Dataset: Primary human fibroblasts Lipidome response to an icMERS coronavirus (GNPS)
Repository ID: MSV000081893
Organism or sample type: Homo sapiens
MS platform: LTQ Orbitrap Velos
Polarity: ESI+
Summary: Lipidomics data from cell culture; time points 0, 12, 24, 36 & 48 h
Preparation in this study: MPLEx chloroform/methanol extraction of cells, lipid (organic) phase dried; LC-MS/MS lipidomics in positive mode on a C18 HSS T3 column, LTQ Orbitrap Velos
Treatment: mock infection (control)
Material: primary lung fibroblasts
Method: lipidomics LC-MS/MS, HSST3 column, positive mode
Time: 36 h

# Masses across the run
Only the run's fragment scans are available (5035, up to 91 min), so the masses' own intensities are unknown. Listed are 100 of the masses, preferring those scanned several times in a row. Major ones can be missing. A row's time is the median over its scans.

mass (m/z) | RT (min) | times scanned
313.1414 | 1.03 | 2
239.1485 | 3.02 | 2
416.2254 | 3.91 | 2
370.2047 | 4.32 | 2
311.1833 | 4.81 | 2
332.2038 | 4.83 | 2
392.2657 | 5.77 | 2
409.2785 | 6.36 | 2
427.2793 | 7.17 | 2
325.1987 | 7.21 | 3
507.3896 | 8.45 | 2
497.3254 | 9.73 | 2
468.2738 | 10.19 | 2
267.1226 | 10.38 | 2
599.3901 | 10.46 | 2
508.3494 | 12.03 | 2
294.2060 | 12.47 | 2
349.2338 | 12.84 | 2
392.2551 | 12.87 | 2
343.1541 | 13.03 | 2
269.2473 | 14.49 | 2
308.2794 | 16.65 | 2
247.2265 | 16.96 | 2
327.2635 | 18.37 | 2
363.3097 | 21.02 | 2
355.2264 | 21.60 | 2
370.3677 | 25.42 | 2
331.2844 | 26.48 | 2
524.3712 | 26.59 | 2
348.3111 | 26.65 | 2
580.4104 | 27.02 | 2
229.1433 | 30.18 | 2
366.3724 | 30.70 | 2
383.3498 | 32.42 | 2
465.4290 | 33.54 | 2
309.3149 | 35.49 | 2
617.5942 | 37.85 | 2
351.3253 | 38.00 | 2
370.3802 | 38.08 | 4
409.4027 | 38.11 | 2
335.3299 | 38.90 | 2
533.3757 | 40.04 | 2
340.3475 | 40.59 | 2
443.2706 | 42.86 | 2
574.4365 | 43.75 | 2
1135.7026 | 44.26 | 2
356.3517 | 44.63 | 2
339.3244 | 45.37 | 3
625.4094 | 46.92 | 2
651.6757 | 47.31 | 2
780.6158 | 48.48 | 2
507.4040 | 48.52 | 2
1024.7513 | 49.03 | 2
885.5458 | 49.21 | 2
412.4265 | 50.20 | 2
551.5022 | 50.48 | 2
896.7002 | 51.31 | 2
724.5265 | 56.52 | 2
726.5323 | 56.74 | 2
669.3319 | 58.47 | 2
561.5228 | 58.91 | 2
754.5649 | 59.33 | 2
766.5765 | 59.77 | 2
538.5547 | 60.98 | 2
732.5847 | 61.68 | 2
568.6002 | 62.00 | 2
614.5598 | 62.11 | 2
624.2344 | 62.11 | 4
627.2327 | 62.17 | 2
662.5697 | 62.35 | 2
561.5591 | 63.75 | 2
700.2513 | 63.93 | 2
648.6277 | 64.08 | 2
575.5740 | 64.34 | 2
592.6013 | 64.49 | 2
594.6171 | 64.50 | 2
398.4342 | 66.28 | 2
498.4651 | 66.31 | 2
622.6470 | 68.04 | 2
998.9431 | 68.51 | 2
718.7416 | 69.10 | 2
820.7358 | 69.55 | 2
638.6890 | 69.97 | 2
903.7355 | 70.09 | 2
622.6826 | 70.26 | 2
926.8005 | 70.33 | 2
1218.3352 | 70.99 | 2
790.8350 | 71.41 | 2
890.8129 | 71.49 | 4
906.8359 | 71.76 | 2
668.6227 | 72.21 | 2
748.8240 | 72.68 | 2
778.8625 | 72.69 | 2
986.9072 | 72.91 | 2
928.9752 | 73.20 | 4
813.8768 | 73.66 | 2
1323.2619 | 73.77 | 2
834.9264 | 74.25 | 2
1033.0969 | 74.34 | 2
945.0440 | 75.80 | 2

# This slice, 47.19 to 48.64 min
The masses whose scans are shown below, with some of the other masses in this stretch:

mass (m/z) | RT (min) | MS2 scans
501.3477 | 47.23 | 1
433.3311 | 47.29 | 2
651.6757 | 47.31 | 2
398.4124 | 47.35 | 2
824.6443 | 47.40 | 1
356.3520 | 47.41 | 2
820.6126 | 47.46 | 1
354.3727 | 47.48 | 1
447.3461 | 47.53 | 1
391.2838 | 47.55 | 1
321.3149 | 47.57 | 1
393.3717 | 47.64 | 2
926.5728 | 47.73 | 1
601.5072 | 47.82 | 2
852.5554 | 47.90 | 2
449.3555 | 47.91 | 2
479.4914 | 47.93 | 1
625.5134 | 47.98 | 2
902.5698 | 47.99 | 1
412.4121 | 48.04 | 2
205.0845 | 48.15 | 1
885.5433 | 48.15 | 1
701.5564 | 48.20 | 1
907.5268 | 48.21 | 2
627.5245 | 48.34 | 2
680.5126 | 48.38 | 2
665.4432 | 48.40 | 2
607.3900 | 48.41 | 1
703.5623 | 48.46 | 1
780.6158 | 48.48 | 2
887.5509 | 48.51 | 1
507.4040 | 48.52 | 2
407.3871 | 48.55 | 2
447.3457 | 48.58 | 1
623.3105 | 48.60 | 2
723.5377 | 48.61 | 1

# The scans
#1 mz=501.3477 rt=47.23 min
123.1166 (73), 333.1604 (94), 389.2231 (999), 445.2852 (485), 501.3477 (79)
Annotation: C31H50O3P+; most likely C31H49O3P as [M+H]+. No structure assigned. Likely class: Benzene and substituted derivatives.
Fragment ions: 123.1166: C9H15+ | 333.1604: C19H26O3P+ | 389.2231: C23H34O3P+ | 445.2852: C27H42O3P+ (loss of C4H8) | 501.3477: precursor

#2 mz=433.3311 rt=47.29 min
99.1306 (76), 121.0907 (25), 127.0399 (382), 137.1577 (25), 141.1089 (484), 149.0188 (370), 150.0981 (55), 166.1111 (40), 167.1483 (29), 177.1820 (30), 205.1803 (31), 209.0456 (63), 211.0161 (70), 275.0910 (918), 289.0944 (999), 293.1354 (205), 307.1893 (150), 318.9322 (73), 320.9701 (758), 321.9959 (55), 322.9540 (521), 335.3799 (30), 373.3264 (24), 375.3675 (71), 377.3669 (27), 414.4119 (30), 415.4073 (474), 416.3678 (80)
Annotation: Ion formula probably C27H45O4+. Much of the strong signal is not assigned to this ion.

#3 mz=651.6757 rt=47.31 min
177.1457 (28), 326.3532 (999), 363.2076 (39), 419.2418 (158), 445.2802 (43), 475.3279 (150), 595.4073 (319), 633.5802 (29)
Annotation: Ion formula probably C42H87N2O2+. This scan alone may not settle the call.

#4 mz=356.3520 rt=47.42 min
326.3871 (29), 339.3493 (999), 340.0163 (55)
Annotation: Composition C22H46NO2+; not identified further.

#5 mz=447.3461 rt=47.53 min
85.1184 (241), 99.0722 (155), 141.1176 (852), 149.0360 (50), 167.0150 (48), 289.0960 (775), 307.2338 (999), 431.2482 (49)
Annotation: Ion formula probably C28H47O4+. This scan alone may not settle the call. Much of the strong signal is not assigned to this ion.

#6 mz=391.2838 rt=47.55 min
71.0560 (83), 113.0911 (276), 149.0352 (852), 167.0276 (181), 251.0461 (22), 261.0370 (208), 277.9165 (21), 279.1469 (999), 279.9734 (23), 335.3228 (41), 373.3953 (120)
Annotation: Ion formula probably C24H39O4+. Much of the strong signal is not assigned to this ion.

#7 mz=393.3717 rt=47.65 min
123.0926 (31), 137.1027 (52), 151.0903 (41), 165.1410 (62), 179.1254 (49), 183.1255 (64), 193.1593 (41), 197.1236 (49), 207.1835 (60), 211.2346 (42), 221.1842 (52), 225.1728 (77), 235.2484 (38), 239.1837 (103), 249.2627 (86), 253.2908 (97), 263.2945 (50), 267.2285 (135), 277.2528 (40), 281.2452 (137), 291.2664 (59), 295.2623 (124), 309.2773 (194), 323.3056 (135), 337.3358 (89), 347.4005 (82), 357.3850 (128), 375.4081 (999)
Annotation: Ion formula probably C26H49O2+. This scan alone may not settle the call. Much of the strong signal is not assigned to this ion.

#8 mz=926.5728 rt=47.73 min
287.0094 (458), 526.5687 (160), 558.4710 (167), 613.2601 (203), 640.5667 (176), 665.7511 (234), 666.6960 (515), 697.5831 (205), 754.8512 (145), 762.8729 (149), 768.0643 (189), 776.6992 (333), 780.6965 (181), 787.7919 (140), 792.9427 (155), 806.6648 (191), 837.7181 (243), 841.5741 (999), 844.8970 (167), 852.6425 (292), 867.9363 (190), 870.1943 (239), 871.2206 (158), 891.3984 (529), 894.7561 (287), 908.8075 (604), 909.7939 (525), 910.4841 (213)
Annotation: Ion formula probably C49H85NO13P+. Much of the strong signal is not assigned to this ion.

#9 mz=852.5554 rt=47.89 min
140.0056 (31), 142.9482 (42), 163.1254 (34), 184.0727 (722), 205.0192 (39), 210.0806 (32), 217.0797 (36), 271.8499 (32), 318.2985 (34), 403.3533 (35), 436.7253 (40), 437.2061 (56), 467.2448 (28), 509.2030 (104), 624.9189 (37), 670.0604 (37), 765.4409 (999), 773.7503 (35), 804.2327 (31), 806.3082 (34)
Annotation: Fragments are those of a phosphatidylcholine. Mass fits PC 42:11, C50H78NO8P, as [M+H]+.
Fragment ions: 184.0727: C5H15NO4P+ | 437.2061: C23H34O6P+

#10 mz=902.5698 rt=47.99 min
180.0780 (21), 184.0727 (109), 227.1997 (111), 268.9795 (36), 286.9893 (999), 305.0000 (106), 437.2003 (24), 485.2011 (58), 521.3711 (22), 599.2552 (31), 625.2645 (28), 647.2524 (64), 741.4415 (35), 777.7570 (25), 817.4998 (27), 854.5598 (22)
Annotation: Likely the lipid PI 38:5 (C47H81O13P, [M+NH4]+). Another ion of the same compound would help confirm this.
Fragment ions: 184.0727: C5H15NO4P+ | 227.1997: C14H27O2+

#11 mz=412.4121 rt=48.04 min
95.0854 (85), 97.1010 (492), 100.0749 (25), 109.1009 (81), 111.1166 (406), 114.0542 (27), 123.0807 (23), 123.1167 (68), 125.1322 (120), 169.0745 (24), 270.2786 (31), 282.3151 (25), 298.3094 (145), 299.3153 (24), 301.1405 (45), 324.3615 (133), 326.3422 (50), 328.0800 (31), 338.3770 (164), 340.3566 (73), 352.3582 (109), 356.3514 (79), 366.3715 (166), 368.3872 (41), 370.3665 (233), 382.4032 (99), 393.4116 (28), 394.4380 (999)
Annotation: Precursor loses C3H6 to 370.3665, C2H6O to 366.3715. Low-mass fragments fit 125.1322 C9H17+, 123.1167 C9H15+, 111.1166 C8H15+, 109.1009 C8H13+, 97.1010 C7H13+, 95.0854 C7H11+. Formula: undetermined. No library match.

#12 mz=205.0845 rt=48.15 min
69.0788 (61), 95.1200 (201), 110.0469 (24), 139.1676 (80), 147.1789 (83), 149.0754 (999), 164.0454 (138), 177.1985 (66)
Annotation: Ion formula probably C12H13O3+. This scan alone may not settle the call. Much of the strong signal is not assigned to this ion.

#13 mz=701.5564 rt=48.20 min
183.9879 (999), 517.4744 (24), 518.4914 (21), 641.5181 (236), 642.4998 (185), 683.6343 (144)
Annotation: Composition C39H78N2O6P+; not identified further. This scan alone may not settle the call.

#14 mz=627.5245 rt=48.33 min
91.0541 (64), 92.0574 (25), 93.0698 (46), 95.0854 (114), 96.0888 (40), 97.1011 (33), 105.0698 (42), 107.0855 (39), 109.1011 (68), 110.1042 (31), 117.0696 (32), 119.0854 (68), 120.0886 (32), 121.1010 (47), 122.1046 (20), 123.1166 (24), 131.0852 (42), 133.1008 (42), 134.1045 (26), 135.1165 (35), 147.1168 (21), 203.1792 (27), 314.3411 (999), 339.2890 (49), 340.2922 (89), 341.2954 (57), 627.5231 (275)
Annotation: Low-mass fragments fit 119.0854 C9H11+, 109.1011 C8H13+, 95.0854 C7H11+, 91.0541 C7H7+. Formula: undetermined. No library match.

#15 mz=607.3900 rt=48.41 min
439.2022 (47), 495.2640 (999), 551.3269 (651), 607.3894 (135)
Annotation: C38H56O4P+; most likely C38H55O4P as [M+H]+. No structure assigned.
Fragment ions: 439.2022: C26H32O4P+ | 495.2640: C30H40O4P+ | 551.3269: C34H48O4P+ (loss of C4H8) | 607.3894: precursor
Chance of each structure for C38H55O4P [M+H]+: 0.17 CC(C)(C)c1ccc(OP(=O)(Oc2ccc(C(C)(C)C)cc2C(C)(C)C)Oc2ccc(C(C)(C)C)cc2C(C)(C)C)cc1 (in silico) | 0.03 (2-tert-butylphenyl) bis(2,4-ditert-butylphenyl) phosphate, CC(C)(C)c1ccc(OP(=O)(Oc2ccccc2C(C)(C)C)Oc2ccc(C(C)(C)C)cc2C(C)(C)C)c(C(C)(C)C)c1 | 0.80 other

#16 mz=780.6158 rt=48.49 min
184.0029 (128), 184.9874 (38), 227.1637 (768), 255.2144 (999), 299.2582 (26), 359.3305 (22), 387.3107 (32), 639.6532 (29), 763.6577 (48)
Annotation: Composition C42H86NO11+; not identified further. This scan alone may not settle the call. Much of the strong signal is not assigned to this ion.

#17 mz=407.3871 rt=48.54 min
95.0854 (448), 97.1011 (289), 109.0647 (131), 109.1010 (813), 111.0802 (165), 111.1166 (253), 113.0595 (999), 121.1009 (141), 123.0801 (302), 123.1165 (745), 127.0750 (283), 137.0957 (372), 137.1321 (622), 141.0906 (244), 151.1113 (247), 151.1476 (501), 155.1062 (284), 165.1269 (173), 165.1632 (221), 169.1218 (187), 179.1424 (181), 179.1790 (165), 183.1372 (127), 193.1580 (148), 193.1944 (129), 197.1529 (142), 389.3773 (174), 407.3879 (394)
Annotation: Composition C27H51O2+; not identified further.
Fragment ions: 95.0854: C7H11+ | 97.1011: C7H13+ | 109.0647: C7H9O+ | 109.1010: C8H13+ | 111.0802: C7H11O+ | 111.1166: C8H15+ | 113.0595: C6H9O2+ | 121.1009: C9H13+ | 123.0801: C8H11O+ | 123.1165: C9H15+ | 127.0750: C7H11O2+ | 137.0957: C9H13O+ | 137.1321: C10H17+ | 141.0906: C8H13O2+ | 151.1113: C10H15O+ | 151.1476: C11H19+ | 155.1062: C9H15O2+ | 165.1269: C11H17O+ | 165.1632: C12H21+ | 169.1218: C10H17O2+ | 179.1424: C12H19O+ | 179.1790: C13H23+ | 183.1372: C11H19O2+ | 193.1580: C13H21O+ | 193.1944: C14H25+ | 197.1529: C12H21O2+ | 389.3773: C27H49O+ (loss of H2O) | 407.3879: precursor

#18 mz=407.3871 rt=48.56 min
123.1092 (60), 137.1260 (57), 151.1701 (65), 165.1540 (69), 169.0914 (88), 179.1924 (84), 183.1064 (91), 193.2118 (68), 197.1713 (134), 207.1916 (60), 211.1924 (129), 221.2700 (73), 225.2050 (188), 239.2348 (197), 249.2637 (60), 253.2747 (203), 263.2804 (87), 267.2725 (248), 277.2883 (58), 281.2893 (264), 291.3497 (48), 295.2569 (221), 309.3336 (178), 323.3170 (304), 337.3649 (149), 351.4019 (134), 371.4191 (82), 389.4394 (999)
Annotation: Composition C27H51O2+; not identified further. This scan alone may not settle the call. Much of the strong signal is not assigned to this ion.

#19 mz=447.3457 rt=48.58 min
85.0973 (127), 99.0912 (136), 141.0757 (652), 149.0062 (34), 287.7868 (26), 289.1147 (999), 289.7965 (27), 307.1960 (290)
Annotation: Ion formula probably C28H47O4+. This scan alone may not settle the call. Much of the strong signal is not assigned to this ion.

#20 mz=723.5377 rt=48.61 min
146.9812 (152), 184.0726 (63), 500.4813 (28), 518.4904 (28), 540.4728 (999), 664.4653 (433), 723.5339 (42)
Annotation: Lipid SM 34:2;O2 (C39H77N2O6P, [M+Na]+); chains and positions are not fixed.
Fragment ions: 146.9812: C2H5NaO4P+ | 664.4653: C36H68NNaO6P+ (loss of C3H9N) | 723.5339: precursor

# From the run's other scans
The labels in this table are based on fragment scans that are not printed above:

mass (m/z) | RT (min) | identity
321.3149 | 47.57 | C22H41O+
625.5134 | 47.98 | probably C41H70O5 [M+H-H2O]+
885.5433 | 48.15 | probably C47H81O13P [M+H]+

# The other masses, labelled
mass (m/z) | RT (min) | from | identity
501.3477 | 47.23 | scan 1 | probably C31H49O3P [M+H]+
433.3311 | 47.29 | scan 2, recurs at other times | tentatively C27H45O4+ (the spectrum may be mixed) (perhaps background, or a peak's tail)
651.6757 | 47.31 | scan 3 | tentatively C42H87N2O2+
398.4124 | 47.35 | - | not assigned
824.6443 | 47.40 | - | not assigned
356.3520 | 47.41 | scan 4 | C22H46NO2+
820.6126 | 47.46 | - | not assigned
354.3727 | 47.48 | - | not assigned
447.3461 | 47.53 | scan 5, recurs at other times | tentatively C28H47O4+ (the spectrum may be mixed) (perhaps background, or a peak's tail)
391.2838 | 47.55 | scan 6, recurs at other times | tentatively C24H39O4+ (the spectrum may be mixed) (perhaps background, or a peak's tail)
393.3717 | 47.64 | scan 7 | tentatively C26H49O2+ (the spectrum may be mixed)
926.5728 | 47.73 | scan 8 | tentatively C49H85NO13P+ (the spectrum may be mixed)
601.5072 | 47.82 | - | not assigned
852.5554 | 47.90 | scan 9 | PC 42:11, C50H78NO8P [M+H]+
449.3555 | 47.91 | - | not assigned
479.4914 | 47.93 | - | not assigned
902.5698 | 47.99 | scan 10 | likely PI 38:5, C47H81O13P [M+NH4]+
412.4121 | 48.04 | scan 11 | not assigned
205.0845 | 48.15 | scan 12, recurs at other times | tentatively C12H13O3+ (the spectrum may be mixed) (perhaps background, or a peak's tail)
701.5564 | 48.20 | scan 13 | probably C39H78N2O6P+
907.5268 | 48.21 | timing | probably [M+Na]+ of the molecule that gives 885.5433 (C47H81O13P)
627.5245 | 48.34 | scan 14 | not assigned
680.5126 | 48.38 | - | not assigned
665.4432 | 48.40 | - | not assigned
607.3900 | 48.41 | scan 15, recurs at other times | probably C38H55O4P [M+H]+ (perhaps background, or a peak's tail)
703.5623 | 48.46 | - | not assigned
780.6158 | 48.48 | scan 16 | probably C42H86NO11+ (the spectrum may be mixed)
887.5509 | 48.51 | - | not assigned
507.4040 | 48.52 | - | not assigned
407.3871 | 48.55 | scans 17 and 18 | C27H51O2+
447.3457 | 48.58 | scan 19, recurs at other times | tentatively C28H47O4+ (the spectrum may be mixed) (perhaps background, or a peak's tail)
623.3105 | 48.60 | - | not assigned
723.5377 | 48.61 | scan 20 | SM 34:2;O2, C39H77N2O6P [M+Na]+

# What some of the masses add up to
- At 48.15 min, 2 masses probably come from one molecule, C47H81O13P: 885.5433 [M+H]+ and 907.5268 [M+Na]+.